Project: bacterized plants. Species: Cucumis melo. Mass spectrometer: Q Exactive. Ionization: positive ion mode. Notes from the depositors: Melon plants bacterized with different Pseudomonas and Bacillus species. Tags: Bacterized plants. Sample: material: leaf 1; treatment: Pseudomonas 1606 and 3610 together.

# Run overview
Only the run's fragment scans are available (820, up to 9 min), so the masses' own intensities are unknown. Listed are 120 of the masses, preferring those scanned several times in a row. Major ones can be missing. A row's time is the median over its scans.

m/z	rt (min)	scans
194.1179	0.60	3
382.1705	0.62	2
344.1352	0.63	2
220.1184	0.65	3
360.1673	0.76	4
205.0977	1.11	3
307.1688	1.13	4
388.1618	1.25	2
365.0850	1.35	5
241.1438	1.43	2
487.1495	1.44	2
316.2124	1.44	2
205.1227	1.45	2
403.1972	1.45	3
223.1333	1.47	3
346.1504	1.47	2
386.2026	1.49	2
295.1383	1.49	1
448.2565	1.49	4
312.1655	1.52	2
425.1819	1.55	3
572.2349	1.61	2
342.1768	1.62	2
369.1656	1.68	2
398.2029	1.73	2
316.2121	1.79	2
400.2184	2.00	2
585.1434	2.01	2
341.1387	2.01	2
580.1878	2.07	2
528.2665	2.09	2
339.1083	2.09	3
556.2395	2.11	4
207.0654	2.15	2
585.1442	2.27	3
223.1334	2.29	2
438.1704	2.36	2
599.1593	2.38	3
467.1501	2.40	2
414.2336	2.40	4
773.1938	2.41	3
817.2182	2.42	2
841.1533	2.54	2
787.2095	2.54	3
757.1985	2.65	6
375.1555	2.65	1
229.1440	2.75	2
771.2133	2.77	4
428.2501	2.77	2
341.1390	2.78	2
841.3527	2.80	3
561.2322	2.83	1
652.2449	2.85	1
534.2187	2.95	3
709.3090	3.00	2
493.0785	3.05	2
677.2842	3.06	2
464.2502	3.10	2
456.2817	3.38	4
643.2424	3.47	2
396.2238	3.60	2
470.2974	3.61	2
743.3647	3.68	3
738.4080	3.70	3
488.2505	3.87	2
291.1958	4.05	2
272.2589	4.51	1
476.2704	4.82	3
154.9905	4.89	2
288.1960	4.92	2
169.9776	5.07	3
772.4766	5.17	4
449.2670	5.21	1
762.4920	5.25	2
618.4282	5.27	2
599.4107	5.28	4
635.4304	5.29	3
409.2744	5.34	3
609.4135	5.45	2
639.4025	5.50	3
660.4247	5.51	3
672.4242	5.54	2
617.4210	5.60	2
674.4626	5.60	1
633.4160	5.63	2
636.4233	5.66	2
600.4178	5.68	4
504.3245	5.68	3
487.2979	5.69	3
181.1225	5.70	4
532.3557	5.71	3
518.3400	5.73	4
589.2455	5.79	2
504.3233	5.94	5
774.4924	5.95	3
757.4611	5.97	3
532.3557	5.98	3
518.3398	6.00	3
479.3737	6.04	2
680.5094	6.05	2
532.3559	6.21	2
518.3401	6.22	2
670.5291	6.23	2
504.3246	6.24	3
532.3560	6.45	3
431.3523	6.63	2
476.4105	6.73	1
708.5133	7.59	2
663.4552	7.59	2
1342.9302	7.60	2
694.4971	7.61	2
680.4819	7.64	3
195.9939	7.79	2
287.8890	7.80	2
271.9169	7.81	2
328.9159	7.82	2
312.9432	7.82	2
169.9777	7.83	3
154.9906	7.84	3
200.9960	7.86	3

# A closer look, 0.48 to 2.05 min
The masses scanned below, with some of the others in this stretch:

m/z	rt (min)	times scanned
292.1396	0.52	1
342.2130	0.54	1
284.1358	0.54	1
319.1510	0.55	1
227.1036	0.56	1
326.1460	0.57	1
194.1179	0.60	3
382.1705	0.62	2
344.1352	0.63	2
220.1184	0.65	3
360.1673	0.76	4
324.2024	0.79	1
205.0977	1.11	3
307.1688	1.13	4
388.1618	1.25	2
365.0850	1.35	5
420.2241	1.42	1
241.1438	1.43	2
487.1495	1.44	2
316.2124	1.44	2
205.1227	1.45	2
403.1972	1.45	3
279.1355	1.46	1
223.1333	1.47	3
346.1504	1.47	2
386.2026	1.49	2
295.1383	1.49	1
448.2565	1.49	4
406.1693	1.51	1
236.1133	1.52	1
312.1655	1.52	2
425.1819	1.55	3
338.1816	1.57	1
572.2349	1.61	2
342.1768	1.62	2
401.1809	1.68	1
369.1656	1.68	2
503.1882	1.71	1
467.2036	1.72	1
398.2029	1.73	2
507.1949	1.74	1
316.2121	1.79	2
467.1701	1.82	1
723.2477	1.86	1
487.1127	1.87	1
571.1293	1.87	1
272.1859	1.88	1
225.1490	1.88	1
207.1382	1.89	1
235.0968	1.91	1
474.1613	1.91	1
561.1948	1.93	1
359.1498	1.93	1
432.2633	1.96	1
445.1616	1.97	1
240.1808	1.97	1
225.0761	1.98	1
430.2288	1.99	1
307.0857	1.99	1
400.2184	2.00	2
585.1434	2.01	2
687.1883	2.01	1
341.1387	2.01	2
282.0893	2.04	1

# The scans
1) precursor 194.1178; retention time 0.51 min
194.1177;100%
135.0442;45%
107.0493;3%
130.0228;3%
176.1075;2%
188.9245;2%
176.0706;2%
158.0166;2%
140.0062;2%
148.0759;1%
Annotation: The ion is C11H16NO2+. Confidence 1.00.
Annotated peaks: 194.1177: precursor | 176.1075: C11H14NO+ (loss of H2O) | 135.0442: C8H7O2+ (loss of C3H9N) | 107.0493: C7H7O+ (loss of C4H9NO)

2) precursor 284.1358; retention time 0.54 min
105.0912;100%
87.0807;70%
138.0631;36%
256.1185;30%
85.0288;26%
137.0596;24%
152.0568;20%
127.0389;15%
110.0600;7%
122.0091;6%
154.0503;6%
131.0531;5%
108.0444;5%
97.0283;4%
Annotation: Fragments with one fitting formula: 110.0600 C6H8NO+, 105.0912 C5H13O2+, 87.0807 C5H11O+, 85.0288 C4H5O2+. No confident formula. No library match.

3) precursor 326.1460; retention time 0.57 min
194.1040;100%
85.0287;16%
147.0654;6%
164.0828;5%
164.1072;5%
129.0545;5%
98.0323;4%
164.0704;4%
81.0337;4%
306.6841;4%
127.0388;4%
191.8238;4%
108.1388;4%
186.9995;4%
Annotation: Precursor loses C5H8O4 to 194.1040. Fragments with one fitting formula: 147.0654 C6H11O4+, 85.0287 C4H5O2+. No confident formula. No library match.

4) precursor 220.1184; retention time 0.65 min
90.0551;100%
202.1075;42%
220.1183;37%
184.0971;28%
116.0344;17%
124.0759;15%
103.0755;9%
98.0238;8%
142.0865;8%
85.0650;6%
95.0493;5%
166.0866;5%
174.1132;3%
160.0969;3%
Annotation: Putatively pantothenic acid (C9H17NO5, [M+H]+): CC(C)(CO)C(O)C(=O)NCCC(=O)O.
Annotated peaks: 220.1183: precursor | 202.1075: C9H16NO4+ (loss of H2O) | 184.0971: C9H14NO3+ (loss of 2 H2O) | 174.1132: C8H16NO3+ (loss of CH2O2) | 166.0866: C9H12NO2+ (loss of 3 H2O) | 160.0969: C7H14NO3+ (piece *CNC(=O)C(O)C(C)(C)CO) | 142.0865: C7H12NO2+ (loss of C2H6O3) | 124.0759: C7H10NO+ | 116.0344: C4H6NO3+ (piece *C(=O)NCCC(=O)O) | 103.0755: C5H11O2+ (piece *C(O)C(C)(C)CO) | 98.0238: C4H4NO2+ | 95.0493: C6H7O+ | 90.0551: C3H8NO2+ | 85.0650: C5H9O+

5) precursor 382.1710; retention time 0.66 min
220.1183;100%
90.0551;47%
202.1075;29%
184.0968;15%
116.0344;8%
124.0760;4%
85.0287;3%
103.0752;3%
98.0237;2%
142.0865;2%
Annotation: The ion is C15H28NO10+. Confidence 1.00. Class: Fatty Acyls.
Annotated peaks: 220.1183: C9H18NO5+ | 202.1075: C9H16NO4+ | 184.0968: C9H14NO3+ | 124.0760: C7H10NO+ | 116.0344: C4H6NO3+ | 90.0551: C3H8NO2+

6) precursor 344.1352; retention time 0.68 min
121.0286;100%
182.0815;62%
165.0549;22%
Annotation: Likely formula C15H21NO8 ([M+H]+, ion C15H22NO8+). Confidence 0.98.
Structure candidates for C15H21NO8 [M+H]+, most likely first: O=C(NCCO)c1ccccc1OC1OC(CO)C(O)C(O)C1O (in silico), p=11% | something else, p=89%
Annotated peaks: 182.0815: C9H12NO3+ | 165.0549: C9H9O3+ | 121.0286: C7H5O2+

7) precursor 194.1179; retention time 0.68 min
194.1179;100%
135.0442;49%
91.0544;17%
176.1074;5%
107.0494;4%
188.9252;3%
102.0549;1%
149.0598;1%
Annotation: The ion is C11H16NO2+. Confidence 1.00.
Structure candidates for C11H16NO2 [M]+, most likely first: benzyl-(carboxymethyl)-dimethylazanium, C[N+](C)(CC(=O)O)Cc1ccccc1, p=6% | (4-carboxyphenyl)methyl-trimethylazanium, C[N+](C)(C)Cc1ccc(C(=O)O)cc1, p=4% | something else, p=90%
Annotated peaks: 194.1179: precursor | 176.1074: C11H14NO+ (loss of H2O) | 135.0442: C8H7O2+ (loss of C3H9N) | 107.0494: C7H7O+ (loss of C4H9NO) | 91.0544: C7H7+

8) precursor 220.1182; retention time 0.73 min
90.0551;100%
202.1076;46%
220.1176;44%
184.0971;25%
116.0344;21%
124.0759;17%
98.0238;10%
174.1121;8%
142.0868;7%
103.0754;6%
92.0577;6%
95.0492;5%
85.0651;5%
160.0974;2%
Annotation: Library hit: pantothenic acid; C9H17NO5; [M+H]+; OC(C(=O)NCCC(=O)O)C(C)(C)CO.
Annotated peaks: 220.1176: precursor | 202.1076: C9H16NO4+ (loss of H2O) | 184.0971: C9H14NO3+ (loss of 2 H2O) | 174.1121: C8H16NO3+ (loss of CH2O2) | 160.0974: C7H14NO3+ (piece *CNC(=O)C(O)C(C)(C)CO) | 142.0868: C7H12NO2+ (loss of C2H6O3) | 124.0759: C7H10NO+ | 116.0344: C4H6NO3+ (piece *C(=O)NCCC(=O)O) | 103.0754: C5H11O2+ (piece *C(O)C(C)(C)CO) | 98.0238: C4H4NO2+ | 95.0492: C6H7O+ | 90.0551: C3H8NO2+ | 85.0651: C5H9O+

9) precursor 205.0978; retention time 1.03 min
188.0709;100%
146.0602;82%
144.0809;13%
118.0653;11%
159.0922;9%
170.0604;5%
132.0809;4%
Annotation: Level 2: Tryptophan | C11H12N2O2 | [M+H]+ | NC(Cc1c[nH]c2ccccc12)C(=O)O Could also be O=C(O)CNCc1c[nH]c2ccccc12.
Annotated peaks: 188.0709: C11H10NO2+ (loss of NH3) | 170.0604: C11H8NO+ (loss of H2O + NH3) | 159.0922: C10H11N2+ (loss of CH2O2) | 146.0602: C9H8NO+ (loss of C2H5NO) | 144.0809: C10H10N+ (loss of CH3NO2) | 132.0809: C9H10N+ (loss of C2H3NO2) | 118.0653: C8H8N+ (loss of C3H5NO2)

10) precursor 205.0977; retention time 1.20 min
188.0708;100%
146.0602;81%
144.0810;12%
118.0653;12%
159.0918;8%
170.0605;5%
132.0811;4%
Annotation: Neutral formula C11H12N2O2 ([M+H]+); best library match Tryptophan, SMILES NC(Cc1c[nH]c2ccccc12)C(=O)O. The isomer O=C(O)CNCc1c[nH]c2ccccc12 fits about as well.
Annotated peaks: 188.0708: C11H10NO2+ (loss of NH3) | 170.0605: C11H8NO+ (loss of H2O + NH3) | 159.0918: C10H11N2+ (loss of CH2O2) | 146.0602: C9H8NO+ (loss of C2H5NO) | 144.0810: C10H10N+ (loss of CH3NO2) | 132.0811: C9H10N+ (loss of C2H3NO2) | 118.0653: C8H8N+ (loss of C3H5NO2)

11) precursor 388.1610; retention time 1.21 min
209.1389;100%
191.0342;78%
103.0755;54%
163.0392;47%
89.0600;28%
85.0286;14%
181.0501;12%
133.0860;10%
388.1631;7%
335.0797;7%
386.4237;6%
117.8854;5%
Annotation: Formula C17H22O9 ([M+NH4]+), rings plus double bonds: 7. No structure assigned.
Annotated peaks: 388.1631: precursor | 209.1389: C9H21O5+ | 191.0342: C10H7O4+ | 181.0501: C9H9O4+ | 163.0392: C9H7O3+ | 133.0860: C6H13O3+ | 103.0755: C5H11O2+ | 89.0600: C4H9O2+ | 85.0286: C4H5O2+

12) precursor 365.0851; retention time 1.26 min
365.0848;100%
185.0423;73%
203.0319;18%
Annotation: The ion is C15H18NaO9+. Confidence 0.92.
Structure candidates for C15H18O9 [M+Na]+, most likely first: Caffeic acid 3-glucoside, O=C(O)C=Cc1ccc(O)c(OC2OC(CO)C(O)C(O)C2O)c1, p=25% | Glucocaffeic acid, O=C(O)C=Cc1ccc(OC2OC(CO)C(O)C(O)C2O)c(O)c1, p=6% | O=C(O)C(=Cc1ccc(O)cc1)OC1OC(CO)C(O)C(O)C1O, p=4% | something else, p=65%
Annotated peaks: 365.0848: precursor | 203.0319: C9H8NaO4+ | 185.0423: C6H10NaO5+

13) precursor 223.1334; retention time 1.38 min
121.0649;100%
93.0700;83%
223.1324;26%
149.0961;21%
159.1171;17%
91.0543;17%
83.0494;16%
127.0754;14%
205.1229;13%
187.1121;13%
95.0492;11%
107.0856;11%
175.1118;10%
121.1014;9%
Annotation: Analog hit: a known compound | CC(=O)CCCCC(=O)CCCCC(=O)O | [M+H-H2O]+ | delta +12.0000 | +C. (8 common, 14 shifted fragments) That gives C13H19O3+. The link is tentative.
Annotated peaks: 223.1324: precursor | 205.1229: C13H17O2+ (loss of H2O) | 187.1121: C13H15O+ (loss of 2 H2O) | 175.1118: C12H15O+ (loss of CH4O2) | 159.1171: C12H15+ (loss of CH2O2 + H2O) | 127.0754: C7H11O2+ (loss of C6H8O) | 121.1014: C9H13+ | 121.0649: C8H9O+ | 107.0856: C8H11+ | 95.0492: C6H7O+ | 93.0700: C7H9+ | 91.0543: C7H7+ | 83.0494: C5H7O+

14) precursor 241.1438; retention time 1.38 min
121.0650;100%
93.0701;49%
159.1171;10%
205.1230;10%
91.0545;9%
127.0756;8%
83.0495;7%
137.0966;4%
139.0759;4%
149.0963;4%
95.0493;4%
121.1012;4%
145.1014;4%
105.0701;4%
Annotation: Likely formula C13H20O4 ([M+H]+, ion C13H21O4+). Confidence 0.83.
Annotated peaks: 205.1230: C13H17O2+ (loss of 2 H2O) | 159.1171: C12H15+ | 137.0966: C9H13O+ | 127.0756: C7H11O2+ | 121.0650: C8H9O+ | 93.0701: C7H9+ | 91.0545: C7H7+ | 83.0495: C5H7O+

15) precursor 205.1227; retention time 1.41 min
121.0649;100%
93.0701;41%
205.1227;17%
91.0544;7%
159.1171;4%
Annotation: Appears at about the same time as scan 14, and the two masses fit one molecule, C13H20O4, as [M+H]+ there and [M+H-2H2O]+ here. So this ion is probably C13H17O2+.
Annotated peaks: 205.1227: precursor | 159.1171: C12H15+ (loss of CH2O2) | 121.0649: C8H9O+ (loss of C5H8O) | 93.0701: C7H9+ | 91.0544: C7H7+

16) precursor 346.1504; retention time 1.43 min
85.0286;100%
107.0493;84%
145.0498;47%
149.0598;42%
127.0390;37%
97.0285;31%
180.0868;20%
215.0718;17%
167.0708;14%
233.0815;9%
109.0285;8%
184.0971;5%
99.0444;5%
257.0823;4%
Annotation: The ion is C15H24NO8+. Confidence 1.00.
Annotated peaks: 257.0823: C15H13O4+ | 233.0815: C13H13O4+ | 184.0971: C9H14NO3+ | 180.0868: C6H14NO5+ | 167.0708: C9H11O3+ | 149.0598: C9H9O2+ | 145.0498: C6H9O4+ | 127.0390: C6H7O3+ | 109.0285: C6H5O2+ | 107.0493: C7H7O+ | 99.0444: C5H7O2+ | 97.0285: C5H5O2+ | 85.0286: C4H5O2+

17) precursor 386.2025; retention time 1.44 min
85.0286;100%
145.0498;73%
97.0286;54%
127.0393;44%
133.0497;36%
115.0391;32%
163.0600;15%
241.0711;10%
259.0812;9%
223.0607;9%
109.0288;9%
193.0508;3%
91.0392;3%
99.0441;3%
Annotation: Likely formula C15H28O10 ([M+NH4]+, ion C15H32NO10+). Confidence 1.00.
Structure candidates for C15H28O10 [M+NH4]+, most likely first: CCCCOC1OC(COC2OCC(O)C(O)C2O)C(O)C(O)C1O (in silico), p=7% | CCC(C)OC1OC(COC2OCC(O)C(O)C2O)C(O)C(O)C1O (in silico), p=5% | CC(C)COC1OC(COC2OCC(O)C(O)C2O)C(O)C(O)C1O (in silico), p=4% | something else, p=84%
Annotated peaks: 163.0600: C6H11O5+ | 145.0498: C6H9O4+ | 133.0497: C5H9O4+ | 127.0393: C6H7O3+ | 115.0391: C5H7O3+ | 109.0288: C6H5O2+ | 97.0286: C5H5O2+ | 85.0286: C4H5O2+

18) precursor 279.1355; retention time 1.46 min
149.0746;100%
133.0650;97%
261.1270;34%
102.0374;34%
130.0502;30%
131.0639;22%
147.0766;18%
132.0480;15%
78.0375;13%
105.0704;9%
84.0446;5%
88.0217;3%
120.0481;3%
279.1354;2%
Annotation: Fragments with one fitting formula: 147.0766 C5H11N2O3+, 130.0502 C5H8NO3+, 105.0704 C8H9+. No confident formula. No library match.

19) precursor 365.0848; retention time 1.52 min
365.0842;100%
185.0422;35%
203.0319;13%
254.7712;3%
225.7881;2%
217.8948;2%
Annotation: The ion is C15H18NaO9+. Confidence 0.93.
Structure candidates for C15H18O9 [M+Na]+, most likely first: Caffeic acid 3-glucoside, O=C(O)C=Cc1ccc(O)c(OC2OC(CO)C(O)C(O)C2O)c1, p=20% | Glucocaffeic acid, O=C(O)C=Cc1ccc(OC2OC(CO)C(O)C(O)C2O)c(O)c1, p=7% | O=C(O)C(=Cc1ccc(O)cc1)OC1OC(CO)C(O)C(O)C1O, p=5% | CC(=O)OC(=O)c1ccccc1OC1OC(CO)C(O)C(O)C1O, p=3% | something else, p=65%
Annotated peaks: 365.0842: precursor | 203.0319: C9H8NaO4+ | 185.0422: C6H10NaO5+

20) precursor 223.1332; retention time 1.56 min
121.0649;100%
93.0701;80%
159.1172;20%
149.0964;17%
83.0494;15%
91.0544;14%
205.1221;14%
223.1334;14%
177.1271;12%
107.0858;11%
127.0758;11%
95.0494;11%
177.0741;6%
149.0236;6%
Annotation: Comes out with scan 14, and together they fit one molecule, C13H20O4, as [M+H]+ there and [M+H-H2O]+ here. So this ion is probably C13H19O3+.
Annotated peaks: 223.1334: precursor | 205.1221: C13H17O2+ (loss of H2O) | 177.1271: C12H17O+ (loss of CH2O2) | 159.1172: C12H15+ (loss of CH2O2 + H2O) | 127.0758: C7H11O2+ (loss of C6H8O) | 121.0649: C8H9O+ | 107.0858: C8H11+ | 95.0494: C6H7O+ | 93.0701: C7H9+ | 91.0544: C7H7+ | 83.0494: C5H7O+

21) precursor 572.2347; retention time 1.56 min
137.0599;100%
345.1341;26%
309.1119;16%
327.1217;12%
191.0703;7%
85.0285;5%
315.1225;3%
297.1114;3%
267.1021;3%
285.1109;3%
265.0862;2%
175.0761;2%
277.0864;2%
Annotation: Likely formula C26H34O13 ([M+NH4]+, ion C26H38NO13+). Confidence 1.00.
Structure candidates for C26H34O13 [M+NH4]+, most likely first: COc1cc(C2OCC(O)(Cc3ccc(OC4OC(CO)C(O)C(O)C4O)c(OC)c3)C2(O)CO)ccc1O, p=6% | COc1cc(CC2(O)COC(c3ccc(OC4OC(CO)C(O)C(O)C4O)c(OC)c3)C2(O)CO)ccc1O, p=4% | something else, p=90%
Annotated peaks: 345.1341: C19H21O6+ | 309.1119: C19H17O4+ | 191.0703: C11H11O3+ | 137.0599: C8H9O2+ | 85.0285: C4H5O2+

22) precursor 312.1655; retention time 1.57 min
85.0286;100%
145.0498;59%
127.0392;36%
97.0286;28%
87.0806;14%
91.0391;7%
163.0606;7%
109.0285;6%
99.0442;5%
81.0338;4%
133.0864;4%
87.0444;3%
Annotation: Likely formula C12H22O8 ([M+NH4]+, ion C12H26NO8+). Confidence 1.00.
Annotated peaks: 163.0606: C6H11O5+ | 145.0498: C6H9O4+ | 127.0392: C6H7O3+ | 109.0285: C6H5O2+ | 99.0442: C5H7O2+ | 97.0286: C5H5O2+ | 91.0391: C3H7O3+ | 87.0806: C5H11O+ | 85.0286: C4H5O2+

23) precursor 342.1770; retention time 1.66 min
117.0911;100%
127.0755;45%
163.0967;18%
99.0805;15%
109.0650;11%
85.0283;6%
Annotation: Likely formula C13H24O9 ([M+NH4]+, ion C13H28NO9+). Confidence 0.99. Class: Fatty Acyls.
Annotated peaks: 163.0967: C7H15O4+ | 127.0755: C7H11O2+ | 117.0911: C6H13O2+ | 109.0650: C7H9O+ | 99.0805: C6H11O+ | 85.0283: C4H5O2+

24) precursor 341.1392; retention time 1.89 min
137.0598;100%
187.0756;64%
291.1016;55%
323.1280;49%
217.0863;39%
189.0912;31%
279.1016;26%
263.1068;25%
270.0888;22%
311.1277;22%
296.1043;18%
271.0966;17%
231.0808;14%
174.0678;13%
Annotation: The ion is C20H21O5+. Confidence 1.00.
Annotated peaks: 323.1280: C20H19O4+ (loss of H2O) | 311.1277: C19H19O4+ (loss of CH2O) | 296.1043: C18H16O4+• | 291.1016: C19H15O3+ | 279.1016: C18H15O3+ (loss of C2H6O2) | 271.0966: C16H15O4+ (loss of C4H6O) | 270.0888: C16H14O4+• | 263.1068: C18H15O2+ (loss of C2H6O3) | 231.0808: C17H11O+ | 217.0863: C13H13O3+ | 189.0912: C12H13O2+ | 187.0756: C12H11O2+ | 174.0678: C11H10O2+• | 137.0598: C8H9O2+

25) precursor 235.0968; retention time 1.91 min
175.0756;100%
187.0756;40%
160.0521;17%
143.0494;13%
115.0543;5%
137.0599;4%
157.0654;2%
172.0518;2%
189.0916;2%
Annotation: The ion is C13H15O4+. Confidence 1.00.
Annotated peaks: 187.0756: C12H11O2+ (loss of CH4O2) | 175.0756: C11H11O2+ (loss of C2H4O2) | 160.0521: C10H8O2+• | 143.0494: C10H7O+ (loss of C3H8O3) | 115.0543: C9H7+

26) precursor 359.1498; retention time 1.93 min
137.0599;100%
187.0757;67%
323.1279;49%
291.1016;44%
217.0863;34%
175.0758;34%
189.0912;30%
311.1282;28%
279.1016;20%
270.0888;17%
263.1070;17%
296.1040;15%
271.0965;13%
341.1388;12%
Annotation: C20H22O6, seen as [M+H]+. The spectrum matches pinoresinol, COc1cc(C2OCC3C(c4ccc(O)c(OC)c4)OCC23)ccc1O (MSI level 2).
Annotated peaks: 341.1388: C20H21O5+ (loss of H2O) | 323.1279: C20H19O4+ (loss of 2 H2O) | 311.1282: C19H19O4+ (loss of CH4O2) | 296.1040: C18H16O4+• | 291.1016: C19H15O3+ | 279.1016: C18H15O3+ | 271.0965: C16H15O4+ (loss of C4H8O2) | 270.0888: C16H14O4+• | 263.1070: C18H15O2+ | 217.0863: C13H13O3+ | 189.0912: C12H13O2+ | 187.0757: C12H11O2+ | 175.0758: C11H11O2+ | 137.0599: C8H9O2+

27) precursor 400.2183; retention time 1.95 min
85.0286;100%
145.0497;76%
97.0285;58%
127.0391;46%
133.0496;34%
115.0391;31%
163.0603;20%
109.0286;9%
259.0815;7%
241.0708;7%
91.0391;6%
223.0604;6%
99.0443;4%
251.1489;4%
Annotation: Likely formula C16H30O10 ([M+NH4]+, ion C16H34NO10+). Confidence 0.97. Class: Fatty Acyls.
Structure candidates for C16H30O10 [M+NH4]+, most likely first: CC(C)CCOC1OC(COC2OCC(O)C(O)C2O)C(O)C(O)C1O, p=10% | CCCCCOC1OC(COC2OCC(O)C(O)C2O)C(O)C(O)C1O (in silico), p=8% | something else, p=82%
Annotated peaks: 251.1489: C11H23O6+ | 163.0603: C6H11O5+ | 145.0497: C6H9O4+ | 133.0496: C5H9O4+ | 127.0391: C6H7O3+ | 115.0391: C5H7O3+ | 109.0286: C6H5O2+ | 99.0443: C5H7O2+ | 97.0285: C5H5O2+ | 91.0391: C3H7O3+ | 85.0286: C4H5O2+

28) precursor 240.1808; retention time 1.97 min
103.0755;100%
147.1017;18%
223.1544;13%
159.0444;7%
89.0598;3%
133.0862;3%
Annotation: Tetraglyme, COCCOCCOCCOCCOC; C10H22O5, [M+NH4]+. No standard was run. Confidence 0.97.
Structure candidates for C10H22O5 [M+NH4]+, most likely first: Tetraglyme, COCCOCCOCCOCCOC, p=97% | something else, p=3%
Annotated peaks: 223.1544: C10H23O5+ (loss of NH3) | 147.1017: C7H15O3+ (piece *CCOCCOCCOC) | 103.0755: C5H11O2+ (piece *CCOCCOC)

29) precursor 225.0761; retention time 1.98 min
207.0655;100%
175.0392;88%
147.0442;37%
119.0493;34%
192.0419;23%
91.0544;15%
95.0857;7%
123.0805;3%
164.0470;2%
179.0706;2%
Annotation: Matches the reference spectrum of Sinapic acid. Formula C11H12O5, ion [M+H]+, structure COc1cc(C=CC(=O)O)cc(OC)c1O.
Annotated peaks: 207.0655: C11H11O4+ (loss of H2O) | 192.0419: C10H8O4+• | 179.0706: C10H11O3+ (loss of CH2O2) | 175.0392: C10H7O3+ | 147.0442: C9H7O2+ coumaroyl acylium | 119.0493: C8H7O+ | 91.0544: C7H7+ benzyl/tropylium

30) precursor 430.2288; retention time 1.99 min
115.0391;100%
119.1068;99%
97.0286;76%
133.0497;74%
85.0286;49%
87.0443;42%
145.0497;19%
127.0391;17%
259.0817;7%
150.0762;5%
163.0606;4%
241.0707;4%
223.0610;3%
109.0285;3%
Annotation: The ion is C17H36NO11+. Confidence 1.00. Class: Fatty Acyls.
Annotated peaks: 163.0606: C6H11O5+ | 150.0762: C5H12NO4+ | 145.0497: C6H9O4+ | 133.0497: C5H9O4+ | 127.0391: C6H7O3+ | 119.1068: C6H15O2+ | 115.0391: C5H7O3+ | 97.0286: C5H5O2+ | 87.0443: C4H7O2+ | 85.0286: C4H5O2+

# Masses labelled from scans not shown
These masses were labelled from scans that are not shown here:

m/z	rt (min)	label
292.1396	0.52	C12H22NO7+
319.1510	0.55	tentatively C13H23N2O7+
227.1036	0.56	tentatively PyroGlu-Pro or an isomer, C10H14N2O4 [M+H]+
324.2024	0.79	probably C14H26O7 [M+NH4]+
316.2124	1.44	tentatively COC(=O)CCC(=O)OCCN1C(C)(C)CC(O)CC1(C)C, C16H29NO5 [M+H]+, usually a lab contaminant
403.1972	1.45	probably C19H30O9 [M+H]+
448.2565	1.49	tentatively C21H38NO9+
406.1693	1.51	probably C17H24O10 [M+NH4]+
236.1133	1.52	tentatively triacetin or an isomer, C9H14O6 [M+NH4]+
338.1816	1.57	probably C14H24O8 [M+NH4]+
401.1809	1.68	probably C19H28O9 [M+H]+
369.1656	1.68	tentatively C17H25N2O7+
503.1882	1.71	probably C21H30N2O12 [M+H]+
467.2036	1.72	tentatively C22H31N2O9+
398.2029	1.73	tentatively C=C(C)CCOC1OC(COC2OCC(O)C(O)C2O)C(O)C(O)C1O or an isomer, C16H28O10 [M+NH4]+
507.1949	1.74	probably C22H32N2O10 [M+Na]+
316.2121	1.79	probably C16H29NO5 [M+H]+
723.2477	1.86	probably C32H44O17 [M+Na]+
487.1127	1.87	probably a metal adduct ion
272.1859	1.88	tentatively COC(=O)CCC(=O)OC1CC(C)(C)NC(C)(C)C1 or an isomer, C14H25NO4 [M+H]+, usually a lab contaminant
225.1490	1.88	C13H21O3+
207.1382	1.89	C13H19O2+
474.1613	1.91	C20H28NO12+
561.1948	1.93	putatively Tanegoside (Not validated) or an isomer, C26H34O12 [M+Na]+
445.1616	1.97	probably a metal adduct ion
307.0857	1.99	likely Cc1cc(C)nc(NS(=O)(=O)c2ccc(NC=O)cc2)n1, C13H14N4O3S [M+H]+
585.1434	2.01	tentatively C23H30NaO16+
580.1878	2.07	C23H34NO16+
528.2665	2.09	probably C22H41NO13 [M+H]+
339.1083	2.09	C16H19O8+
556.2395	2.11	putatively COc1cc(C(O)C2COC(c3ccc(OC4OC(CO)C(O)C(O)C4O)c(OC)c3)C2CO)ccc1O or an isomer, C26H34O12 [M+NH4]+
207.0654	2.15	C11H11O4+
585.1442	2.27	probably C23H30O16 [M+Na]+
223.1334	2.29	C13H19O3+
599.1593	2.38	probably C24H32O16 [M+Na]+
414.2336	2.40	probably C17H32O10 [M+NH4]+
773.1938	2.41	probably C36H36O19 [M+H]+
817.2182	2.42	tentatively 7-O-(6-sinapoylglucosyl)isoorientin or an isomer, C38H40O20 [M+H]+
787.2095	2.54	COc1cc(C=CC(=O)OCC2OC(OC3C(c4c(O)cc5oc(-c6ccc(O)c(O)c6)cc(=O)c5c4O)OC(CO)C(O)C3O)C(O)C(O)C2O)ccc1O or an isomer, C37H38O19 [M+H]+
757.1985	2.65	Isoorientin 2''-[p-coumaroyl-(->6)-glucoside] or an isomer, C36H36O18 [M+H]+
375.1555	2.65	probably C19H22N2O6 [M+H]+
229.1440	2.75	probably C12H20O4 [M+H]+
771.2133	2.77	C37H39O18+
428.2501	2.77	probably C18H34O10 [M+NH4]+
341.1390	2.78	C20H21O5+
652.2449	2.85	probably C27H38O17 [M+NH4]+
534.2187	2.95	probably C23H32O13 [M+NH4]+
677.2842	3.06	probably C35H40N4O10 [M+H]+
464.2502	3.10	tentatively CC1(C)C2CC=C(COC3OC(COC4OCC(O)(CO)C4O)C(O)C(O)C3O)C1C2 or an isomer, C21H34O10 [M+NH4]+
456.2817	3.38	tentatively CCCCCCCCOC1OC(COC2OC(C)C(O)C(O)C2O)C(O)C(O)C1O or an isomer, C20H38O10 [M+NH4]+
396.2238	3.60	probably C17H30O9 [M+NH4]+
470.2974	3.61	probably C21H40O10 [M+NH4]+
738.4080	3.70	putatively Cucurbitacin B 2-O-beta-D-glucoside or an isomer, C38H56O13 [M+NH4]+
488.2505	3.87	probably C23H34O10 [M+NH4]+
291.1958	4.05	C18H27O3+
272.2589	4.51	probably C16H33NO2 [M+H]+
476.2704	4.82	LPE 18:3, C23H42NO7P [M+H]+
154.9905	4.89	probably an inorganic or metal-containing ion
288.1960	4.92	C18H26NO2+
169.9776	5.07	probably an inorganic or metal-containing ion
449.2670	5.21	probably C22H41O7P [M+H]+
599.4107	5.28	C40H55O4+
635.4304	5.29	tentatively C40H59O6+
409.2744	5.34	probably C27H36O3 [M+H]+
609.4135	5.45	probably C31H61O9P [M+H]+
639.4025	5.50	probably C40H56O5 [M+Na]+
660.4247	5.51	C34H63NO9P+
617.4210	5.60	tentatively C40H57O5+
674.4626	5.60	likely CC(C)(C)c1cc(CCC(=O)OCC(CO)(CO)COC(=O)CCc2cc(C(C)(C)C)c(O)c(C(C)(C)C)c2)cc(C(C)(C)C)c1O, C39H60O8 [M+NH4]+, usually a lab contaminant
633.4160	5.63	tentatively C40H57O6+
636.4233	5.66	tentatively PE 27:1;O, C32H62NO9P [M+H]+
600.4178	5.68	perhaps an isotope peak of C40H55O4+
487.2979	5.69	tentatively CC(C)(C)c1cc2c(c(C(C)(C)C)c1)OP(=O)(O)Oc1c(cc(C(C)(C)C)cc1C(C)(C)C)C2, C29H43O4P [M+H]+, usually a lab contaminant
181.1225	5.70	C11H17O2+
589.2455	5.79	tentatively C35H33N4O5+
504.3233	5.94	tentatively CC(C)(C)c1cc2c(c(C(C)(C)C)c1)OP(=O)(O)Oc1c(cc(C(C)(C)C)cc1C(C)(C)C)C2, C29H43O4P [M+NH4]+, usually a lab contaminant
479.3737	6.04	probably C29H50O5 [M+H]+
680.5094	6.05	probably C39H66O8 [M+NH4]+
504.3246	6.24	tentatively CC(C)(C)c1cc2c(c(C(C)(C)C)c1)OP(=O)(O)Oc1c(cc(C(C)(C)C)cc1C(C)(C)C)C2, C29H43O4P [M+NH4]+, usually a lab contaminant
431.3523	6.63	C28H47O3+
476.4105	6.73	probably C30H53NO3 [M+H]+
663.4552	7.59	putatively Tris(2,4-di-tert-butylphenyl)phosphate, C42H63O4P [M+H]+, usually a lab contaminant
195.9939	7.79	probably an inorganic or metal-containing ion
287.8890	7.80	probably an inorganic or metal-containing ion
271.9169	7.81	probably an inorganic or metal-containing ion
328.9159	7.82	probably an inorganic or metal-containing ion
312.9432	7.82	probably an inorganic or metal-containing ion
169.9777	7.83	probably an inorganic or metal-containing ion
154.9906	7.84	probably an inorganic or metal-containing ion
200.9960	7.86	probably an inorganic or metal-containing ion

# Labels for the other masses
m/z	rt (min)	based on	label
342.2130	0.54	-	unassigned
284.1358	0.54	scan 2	unassigned
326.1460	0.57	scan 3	unassigned
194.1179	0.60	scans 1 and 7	C11H16NO2+
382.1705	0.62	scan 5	C15H28NO10+
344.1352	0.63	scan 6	probably C15H21NO8 [M+H]+
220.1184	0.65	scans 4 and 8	putatively pantothenic acid, C9H17NO5 [M+H]+
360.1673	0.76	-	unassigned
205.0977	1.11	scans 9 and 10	putatively Tryptophan or an isomer, C11H12N2O2 [M+H]+
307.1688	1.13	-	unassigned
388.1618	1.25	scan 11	probably C17H22O9 [M+NH4]+
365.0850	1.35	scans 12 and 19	C15H18NaO9+
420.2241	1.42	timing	probably [M+NH4]+ of the molecule that gives 403.1972 (C19H30O9)
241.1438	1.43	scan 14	probably C13H20O4 [M+H]+
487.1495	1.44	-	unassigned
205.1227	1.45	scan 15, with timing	probably [M+H-2H2O]+ of the molecule that gives 241.1438 (C13H20O4)
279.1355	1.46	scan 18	unassigned
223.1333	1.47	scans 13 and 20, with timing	probably [M+H-H2O]+ of the molecule that gives 241.1438 (C13H20O4)
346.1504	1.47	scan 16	C15H24NO8+
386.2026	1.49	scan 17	probably C15H28O10 [M+NH4]+
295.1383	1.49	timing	probably [M+H]+ of the molecule that gives 312.1655 (C12H22O8)
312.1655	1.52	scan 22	probably C12H22O8 [M+NH4]+
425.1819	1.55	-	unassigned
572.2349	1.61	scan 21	probably C26H34O13 [M+NH4]+
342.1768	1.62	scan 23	probably C13H24O9 [M+NH4]+
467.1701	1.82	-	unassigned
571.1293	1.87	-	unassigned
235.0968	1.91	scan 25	C13H15O4+
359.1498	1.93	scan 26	putatively pinoresinol, C20H22O6 [M+H]+
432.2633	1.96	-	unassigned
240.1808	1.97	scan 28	Tetraglyme, C10H22O5 [M+NH4]+, usually a lab contaminant
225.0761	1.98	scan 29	putatively Sinapic acid, C11H12O5 [M+H]+
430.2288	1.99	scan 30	C17H36NO11+
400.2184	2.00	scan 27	probably C16H30O10 [M+NH4]+
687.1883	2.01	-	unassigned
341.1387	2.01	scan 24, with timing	probably [M+H-H2O]+ of the molecule that gives 359.1498 (putatively pinoresinol)
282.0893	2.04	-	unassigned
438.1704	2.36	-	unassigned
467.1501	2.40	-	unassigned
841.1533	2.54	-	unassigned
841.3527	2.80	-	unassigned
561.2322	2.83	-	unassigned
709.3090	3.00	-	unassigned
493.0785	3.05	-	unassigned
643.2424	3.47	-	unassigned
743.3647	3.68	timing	probably [M+Na]+ of the molecule that gives 738.4080 (putatively Cucurbitacin B 2-O-beta-D-glucoside or an isomer)
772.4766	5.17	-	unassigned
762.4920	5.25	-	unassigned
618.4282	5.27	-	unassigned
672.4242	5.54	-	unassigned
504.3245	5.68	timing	probably [M+NH4]+ of the molecule that gives 487.2979 (C29H43O4P), usually a lab contaminant
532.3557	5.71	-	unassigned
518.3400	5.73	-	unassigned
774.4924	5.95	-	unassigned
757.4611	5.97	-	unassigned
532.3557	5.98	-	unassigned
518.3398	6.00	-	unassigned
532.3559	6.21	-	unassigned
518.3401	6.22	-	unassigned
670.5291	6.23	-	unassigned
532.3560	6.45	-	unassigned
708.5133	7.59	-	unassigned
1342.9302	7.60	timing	probably [2M+NH4]+ of the molecule that gives 663.4552 (putatively Tris(2,4-di-tert-butylphenyl)phosphate), usually a lab contaminant
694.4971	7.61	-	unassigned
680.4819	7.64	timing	probably [M+NH4]+ of the molecule that gives 663.4552 (putatively Tris(2,4-di-tert-butylphenyl)phosphate), usually a lab contaminant

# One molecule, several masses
- At 1.43 min, 3 masses probably come from one molecule, C13H20O4: 241.1438 [M+H]+, 223.1333 [M+H-H2O]+ and 205.1227 [M+H-2H2O]+.
- At 1.45 min, 2 masses probably come from one molecule, C19H30O9: 403.1972 [M+H]+ and 420.2241 [M+NH4]+.
- At 1.52 min, 2 masses probably come from one molecule, C12H22O8: 312.1655 [M+NH4]+ and 295.1383 [M+H]+.
- At 1.93 min, 2 masses probably come from one molecule, putatively pinoresinol (C20H22O6): 359.1498 [M+H]+ and 341.1387 [M+H-H2O]+.
- At 3.70 min, 2 masses probably come from one molecule, putatively Cucurbitacin B 2-O-beta-D-glucoside or an isomer (C38H56O13): 738.4080 [M+NH4]+ and 743.3647 [M+Na]+.
- At 5.69 min, 2 masses probably come from one molecule, tentatively CC(C)(C)c1cc2c(c(C(C)(C)C)c1)OP(=O)(O)Oc1c(cc(C(C)(C)C)cc1C(C)(C)C)C2 (C29H43O4P), usually a lab contaminant: 487.2979 [M+H]+ and 504.3245 [M+NH4]+.
- At 7.59 min, 3 masses probably come from one molecule, putatively Tris(2,4-di-tert-butylphenyl)phosphate (C42H63O4P), usually a lab contaminant: 663.4552 [M+H]+, 680.4819 [M+NH4]+ and 1342.9302 [2M+NH4]+.